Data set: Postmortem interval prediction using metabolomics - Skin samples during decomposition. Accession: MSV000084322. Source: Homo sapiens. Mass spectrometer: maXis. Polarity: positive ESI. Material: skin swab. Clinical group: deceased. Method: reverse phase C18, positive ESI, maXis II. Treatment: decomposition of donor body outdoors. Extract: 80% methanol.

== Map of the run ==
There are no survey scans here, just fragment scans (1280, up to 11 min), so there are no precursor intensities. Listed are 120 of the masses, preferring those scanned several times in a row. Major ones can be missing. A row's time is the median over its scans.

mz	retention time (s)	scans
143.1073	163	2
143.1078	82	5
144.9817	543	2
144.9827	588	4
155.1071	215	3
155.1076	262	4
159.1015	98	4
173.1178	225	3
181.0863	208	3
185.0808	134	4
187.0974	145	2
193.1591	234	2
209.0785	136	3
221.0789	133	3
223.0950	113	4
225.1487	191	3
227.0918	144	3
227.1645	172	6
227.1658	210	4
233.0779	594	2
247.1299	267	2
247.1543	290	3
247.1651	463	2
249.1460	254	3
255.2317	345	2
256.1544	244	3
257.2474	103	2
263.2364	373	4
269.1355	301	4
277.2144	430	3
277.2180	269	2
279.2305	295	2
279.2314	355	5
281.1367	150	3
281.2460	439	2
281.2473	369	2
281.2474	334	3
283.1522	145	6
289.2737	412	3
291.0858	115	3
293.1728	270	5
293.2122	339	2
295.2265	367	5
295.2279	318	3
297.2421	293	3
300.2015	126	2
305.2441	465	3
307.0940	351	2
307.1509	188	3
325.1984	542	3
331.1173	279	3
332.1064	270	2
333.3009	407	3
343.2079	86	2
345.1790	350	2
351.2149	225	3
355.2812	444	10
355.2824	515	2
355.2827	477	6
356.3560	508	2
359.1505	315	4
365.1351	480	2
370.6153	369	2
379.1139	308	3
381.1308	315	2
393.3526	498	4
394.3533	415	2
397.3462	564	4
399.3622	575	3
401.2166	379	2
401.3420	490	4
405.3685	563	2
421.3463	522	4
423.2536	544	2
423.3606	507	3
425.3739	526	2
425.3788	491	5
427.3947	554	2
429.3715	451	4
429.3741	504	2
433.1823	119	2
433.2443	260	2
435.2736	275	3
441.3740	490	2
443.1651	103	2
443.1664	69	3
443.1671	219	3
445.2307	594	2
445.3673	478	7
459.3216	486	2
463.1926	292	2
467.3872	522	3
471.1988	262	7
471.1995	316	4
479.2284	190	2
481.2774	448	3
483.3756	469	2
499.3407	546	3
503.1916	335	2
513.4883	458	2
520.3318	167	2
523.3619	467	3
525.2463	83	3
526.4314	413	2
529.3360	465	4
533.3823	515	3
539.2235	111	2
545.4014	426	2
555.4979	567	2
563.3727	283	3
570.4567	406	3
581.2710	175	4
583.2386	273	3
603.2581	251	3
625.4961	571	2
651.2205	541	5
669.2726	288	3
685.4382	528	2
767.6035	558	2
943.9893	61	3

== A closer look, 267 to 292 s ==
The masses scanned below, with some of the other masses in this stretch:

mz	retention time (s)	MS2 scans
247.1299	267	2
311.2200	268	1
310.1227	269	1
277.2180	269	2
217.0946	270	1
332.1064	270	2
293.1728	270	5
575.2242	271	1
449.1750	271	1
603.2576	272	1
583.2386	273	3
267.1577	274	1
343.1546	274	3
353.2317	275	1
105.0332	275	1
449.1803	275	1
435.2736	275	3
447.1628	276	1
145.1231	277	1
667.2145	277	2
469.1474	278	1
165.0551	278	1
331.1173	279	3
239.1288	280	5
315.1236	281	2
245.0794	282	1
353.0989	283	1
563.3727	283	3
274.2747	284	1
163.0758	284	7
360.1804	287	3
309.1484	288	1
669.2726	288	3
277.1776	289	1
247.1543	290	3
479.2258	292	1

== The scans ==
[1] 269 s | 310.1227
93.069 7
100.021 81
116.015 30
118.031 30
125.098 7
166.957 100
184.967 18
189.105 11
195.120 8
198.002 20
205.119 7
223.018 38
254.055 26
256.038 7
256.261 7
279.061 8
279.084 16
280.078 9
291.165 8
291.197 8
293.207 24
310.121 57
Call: Ion C12H25NO4PS+, likely [M+H]+ of C12H24NO4PS; structure open.
Assigned peaks:
- 93.069 C7H9+
- 100.021 C4H6NS+
- 118.031 C4H8NOS+
- 166.957 C3H4O4PS+
- 223.018 C7H12O4PS+
- 279.084 C11H20O4PS+
- 280.078 C10H19NO4PS+
- 310.121 C12H25NO4PS+ (precursor)

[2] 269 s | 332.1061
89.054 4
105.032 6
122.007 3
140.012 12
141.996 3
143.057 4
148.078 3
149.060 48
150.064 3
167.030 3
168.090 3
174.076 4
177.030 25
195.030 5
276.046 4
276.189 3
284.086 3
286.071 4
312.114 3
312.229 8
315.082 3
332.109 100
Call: Comes out with scan 1, and the two masses fit one molecule, C12H24NO4PS, as [M+H]+ there and [M+Na]+ here. The ion is then C12H24NNaO4PS+.

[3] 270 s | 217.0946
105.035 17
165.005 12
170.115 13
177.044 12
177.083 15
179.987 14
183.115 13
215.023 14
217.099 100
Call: Tentative composition C8H19NaO3P+. Another ion of the same compound would help confirm this.

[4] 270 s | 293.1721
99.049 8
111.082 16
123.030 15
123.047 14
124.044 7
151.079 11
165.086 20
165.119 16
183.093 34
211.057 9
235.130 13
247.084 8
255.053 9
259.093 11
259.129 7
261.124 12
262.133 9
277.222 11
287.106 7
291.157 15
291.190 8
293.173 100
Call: Tentative composition C17H25O4+. A better scan would help confirm this.

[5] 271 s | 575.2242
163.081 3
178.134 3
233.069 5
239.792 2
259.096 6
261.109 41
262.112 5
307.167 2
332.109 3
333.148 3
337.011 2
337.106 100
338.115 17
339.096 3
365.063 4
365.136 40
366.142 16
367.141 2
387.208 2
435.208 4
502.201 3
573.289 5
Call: Ion C31H36NaO9+, likely [M+Na]+ of C31H36O9; structure open.
Assigned peaks:
- 261.109 C13H18NaO4+

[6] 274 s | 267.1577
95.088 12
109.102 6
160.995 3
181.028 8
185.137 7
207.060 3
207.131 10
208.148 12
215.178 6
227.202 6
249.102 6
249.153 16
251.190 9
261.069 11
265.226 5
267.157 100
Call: Tentative composition C15H23O4+. A better scan would help confirm this.

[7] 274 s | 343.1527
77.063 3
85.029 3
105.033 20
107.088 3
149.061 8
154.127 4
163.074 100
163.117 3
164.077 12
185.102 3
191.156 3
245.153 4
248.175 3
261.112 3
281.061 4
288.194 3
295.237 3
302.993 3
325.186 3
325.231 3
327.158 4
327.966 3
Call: Tentatively Di(propylene glycol) dibenzoate, CC(COCC(C)OC(=O)c1ccccc1)OC(=O)c1ccccc1 (C20H22O5, [M+H]+).
Assigned peaks:
- 105.033 C7H5O+
- 149.061 C9H9O2+
- 163.074 C10H11O2+
Structure candidates for C20H22O5 [M+H]+, most likely first:
- 57% Di(propylene glycol) dibenzoate, CC(COCC(C)OC(=O)c1ccccc1)OC(=O)c1ccccc1
- 11% 2-(2-benzoyloxypropoxy)propyl benzoate, CC(COC(=O)c1ccccc1)OCC(C)OC(=O)c1ccccc1
- 10% 3-(3-benzoyloxypropoxy)propyl benzoate, O=C(OCCCOCCCOC(=O)c1ccccc1)c1ccccc1
- 9% 2-(1-benzoyloxypropan-2-yloxy)propyl benzoate, CC(COC(=O)c1ccccc1)OC(C)COC(=O)c1ccccc1
- 13% something else

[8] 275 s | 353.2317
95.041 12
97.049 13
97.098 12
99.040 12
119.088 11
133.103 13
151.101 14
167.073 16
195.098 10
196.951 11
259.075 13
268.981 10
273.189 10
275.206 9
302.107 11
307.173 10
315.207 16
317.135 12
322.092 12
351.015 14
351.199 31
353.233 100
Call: Tentative composition C20H33O5+. A better scan would help confirm this.

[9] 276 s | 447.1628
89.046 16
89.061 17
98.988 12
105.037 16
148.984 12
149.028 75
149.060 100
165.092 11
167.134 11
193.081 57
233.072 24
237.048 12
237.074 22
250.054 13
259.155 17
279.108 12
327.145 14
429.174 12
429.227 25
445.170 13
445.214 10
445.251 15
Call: The ion is C23H27O9+. A better scan would help confirm this.

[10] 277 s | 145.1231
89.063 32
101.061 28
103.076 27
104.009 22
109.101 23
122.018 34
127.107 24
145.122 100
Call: The ion is C8H17O2+.

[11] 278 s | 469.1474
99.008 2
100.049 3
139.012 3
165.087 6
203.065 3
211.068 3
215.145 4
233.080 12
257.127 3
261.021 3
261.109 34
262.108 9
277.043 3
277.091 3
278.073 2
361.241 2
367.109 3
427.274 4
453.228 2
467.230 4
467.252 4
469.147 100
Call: Tentative composition C23H26NaO9+. Another ion of the same compound would help confirm this.
Assigned peaks:
- 99.008 C4H3O3+
- 165.087 C8H14NaO2+
- 215.145 C15H19O+
- 261.021 C7H10NaO9+
- 261.109 C13H18NaO4+
- 469.147 C23H26NaO9+ (precursor)

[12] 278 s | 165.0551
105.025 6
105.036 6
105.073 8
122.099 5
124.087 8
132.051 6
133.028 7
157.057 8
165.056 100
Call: The ion is C9H9O3+. A better scan would help confirm this.

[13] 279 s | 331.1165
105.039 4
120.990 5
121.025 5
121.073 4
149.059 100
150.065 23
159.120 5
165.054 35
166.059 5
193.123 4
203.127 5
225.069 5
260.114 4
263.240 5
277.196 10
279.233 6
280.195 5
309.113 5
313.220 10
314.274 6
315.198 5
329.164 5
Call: Ion C18H19O6+, likely [M+H]+ of C18H18O6; structure open.
Assigned peaks:
- 149.059 C9H9O2+
- 165.054 C9H9O3+

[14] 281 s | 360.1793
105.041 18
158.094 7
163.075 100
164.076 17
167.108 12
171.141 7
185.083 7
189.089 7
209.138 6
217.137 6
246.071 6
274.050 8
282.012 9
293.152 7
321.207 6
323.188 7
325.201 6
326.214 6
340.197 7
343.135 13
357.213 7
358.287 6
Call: Tentative composition C20H26NO5+. A better scan would help confirm this.
Assigned peaks:
- 163.075 C10H11O2+
- 167.108 C10H15O2+

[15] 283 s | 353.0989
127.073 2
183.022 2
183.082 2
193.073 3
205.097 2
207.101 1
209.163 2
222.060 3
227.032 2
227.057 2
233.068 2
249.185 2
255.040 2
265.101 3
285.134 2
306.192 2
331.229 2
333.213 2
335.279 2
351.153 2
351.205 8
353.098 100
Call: Elutes with scan 13, and the two masses fit one molecule, C18H18O6, as [M+H]+ there and [M+Na]+ here. That would make the ion C18H18NaO6+.

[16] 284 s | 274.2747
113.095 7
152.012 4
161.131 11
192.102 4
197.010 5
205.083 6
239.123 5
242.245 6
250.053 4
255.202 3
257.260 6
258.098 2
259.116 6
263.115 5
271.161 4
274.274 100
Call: The ion is C16H36NO2+. A better scan would help confirm this.

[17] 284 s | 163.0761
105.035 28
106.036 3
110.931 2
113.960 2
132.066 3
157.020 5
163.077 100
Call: The ion is C10H11O2+. A better scan would help confirm this.
Assigned peaks:
- 105.035 C7H5O+
- 163.077 C10H11O2+ (precursor)
Structure candidates for C10H10O2 [M+H]+, most likely first:
- 37% Benzoylacetone, CC(=O)CC(=O)c1ccccc1
- 9% Allyl benzoate, C=CCOC(=O)c1ccccc1
- 54% something else

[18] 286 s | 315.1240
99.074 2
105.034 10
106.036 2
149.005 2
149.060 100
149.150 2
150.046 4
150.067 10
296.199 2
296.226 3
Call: Likely Diethylene glycol dibenzoate, O=C(OCCOCCOC(=O)c1ccccc1)c1ccccc1 (C18H18O5, [M+H]+).
Assigned peaks:
- 105.034 C7H5O+ benzoyl
- 149.060 C9H9O2+
Structure candidates for C18H18O5 [M+H]+, most likely first:
- 86% Diethylene glycol dibenzoate, O=C(OCCOCCOC(=O)c1ccccc1)c1ccccc1
- 14% something else

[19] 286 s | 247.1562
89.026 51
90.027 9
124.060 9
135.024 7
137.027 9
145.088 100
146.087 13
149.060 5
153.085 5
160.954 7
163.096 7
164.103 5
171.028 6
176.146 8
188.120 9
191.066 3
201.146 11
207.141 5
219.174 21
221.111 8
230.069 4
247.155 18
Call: Tentative composition C12H23O5+. A better scan would help confirm this. Much of the strong signal is not assigned to this ion.

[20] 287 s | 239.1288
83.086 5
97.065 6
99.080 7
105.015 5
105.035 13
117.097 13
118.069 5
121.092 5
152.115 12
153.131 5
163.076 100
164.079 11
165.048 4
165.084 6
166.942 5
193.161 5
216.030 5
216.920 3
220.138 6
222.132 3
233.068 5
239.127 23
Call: Ion C13H19O4+, likely [M+H]+ of C13H18O4; structure open. Likely class: Benzene and substituted derivatives. A better scan would help confirm this.
Assigned peaks:
- 83.086 C6H11+
- 97.065 C6H9O+
- 99.080 C6H11O+
- 105.035 C7H5O+
- 163.076 C10H11O2+
- 239.127 C13H19O4+ (precursor)

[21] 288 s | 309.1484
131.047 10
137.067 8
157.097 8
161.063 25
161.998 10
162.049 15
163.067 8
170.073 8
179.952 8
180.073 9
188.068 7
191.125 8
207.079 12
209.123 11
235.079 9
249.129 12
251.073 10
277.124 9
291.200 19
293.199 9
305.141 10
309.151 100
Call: Neutral losses: CH4O to 277.124, C2H4O2 to 249.129.

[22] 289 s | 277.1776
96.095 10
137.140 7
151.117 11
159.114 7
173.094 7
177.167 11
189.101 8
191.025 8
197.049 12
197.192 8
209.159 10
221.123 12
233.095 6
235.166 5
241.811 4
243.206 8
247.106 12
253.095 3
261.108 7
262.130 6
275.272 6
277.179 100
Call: Tentative composition C15H26NaO3+. A better scan would help confirm this.

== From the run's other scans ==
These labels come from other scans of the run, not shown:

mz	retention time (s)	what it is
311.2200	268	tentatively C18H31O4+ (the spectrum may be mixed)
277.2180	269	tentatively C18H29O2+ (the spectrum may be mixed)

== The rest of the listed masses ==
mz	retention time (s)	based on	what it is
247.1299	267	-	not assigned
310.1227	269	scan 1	probably C12H24NO4PS [M+H]+
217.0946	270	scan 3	tentatively C8H19NaO3P+
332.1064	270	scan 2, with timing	probably [M+Na]+ of the molecule that gives 310.1227 (C12H24NO4PS)
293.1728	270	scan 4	tentatively C17H25O4+
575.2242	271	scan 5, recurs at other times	probably C31H36O9 [M+Na]+ (perhaps background, or a peak's tail)
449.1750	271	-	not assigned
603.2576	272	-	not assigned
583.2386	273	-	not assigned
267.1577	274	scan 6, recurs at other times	tentatively C15H23O4+ (perhaps background, or a peak's tail)
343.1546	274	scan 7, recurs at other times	tentatively Di(propylene glycol) dibenzoate, C20H22O5 [M+H]+, usually a lab contaminant (perhaps background, or a peak's tail)
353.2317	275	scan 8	tentatively C20H33O5+
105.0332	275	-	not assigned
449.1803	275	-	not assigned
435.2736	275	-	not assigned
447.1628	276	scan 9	probably C23H27O9+
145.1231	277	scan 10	probably C8H17O2+
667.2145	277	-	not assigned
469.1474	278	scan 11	tentatively C23H26NaO9+
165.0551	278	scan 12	probably C9H9O3+
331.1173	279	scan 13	probably C18H18O6 [M+H]+
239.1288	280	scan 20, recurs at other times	probably C13H18O4 [M+H]+ (perhaps background, or a peak's tail)
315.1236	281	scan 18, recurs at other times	likely Diethylene glycol dibenzoate, C18H18O5 [M+H]+, usually a lab contaminant (perhaps background, or a peak's tail)
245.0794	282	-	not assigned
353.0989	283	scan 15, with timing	probably [M+Na]+ of the molecule that gives 331.1173 (C18H18O6)
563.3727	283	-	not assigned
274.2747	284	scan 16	probably C16H36NO2+
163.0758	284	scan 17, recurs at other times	probably C10H11O2+ (perhaps background, or a peak's tail)
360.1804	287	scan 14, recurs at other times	tentatively C20H26NO5+ (perhaps background, or a peak's tail)
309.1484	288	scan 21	not assigned
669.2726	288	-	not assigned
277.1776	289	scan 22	tentatively C15H26NaO3+
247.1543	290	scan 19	tentatively C12H23O5+ (the spectrum may be mixed)
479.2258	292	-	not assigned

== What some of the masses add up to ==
- At 269 s, 2 masses probably come from one molecule, C12H24NO4PS: 310.1227 [M+H]+ and 332.1064 [M+Na]+.
- At 279 s, 2 masses probably come from one molecule, C18H18O6: 331.1173 [M+H]+ and 353.0989 [M+Na]+.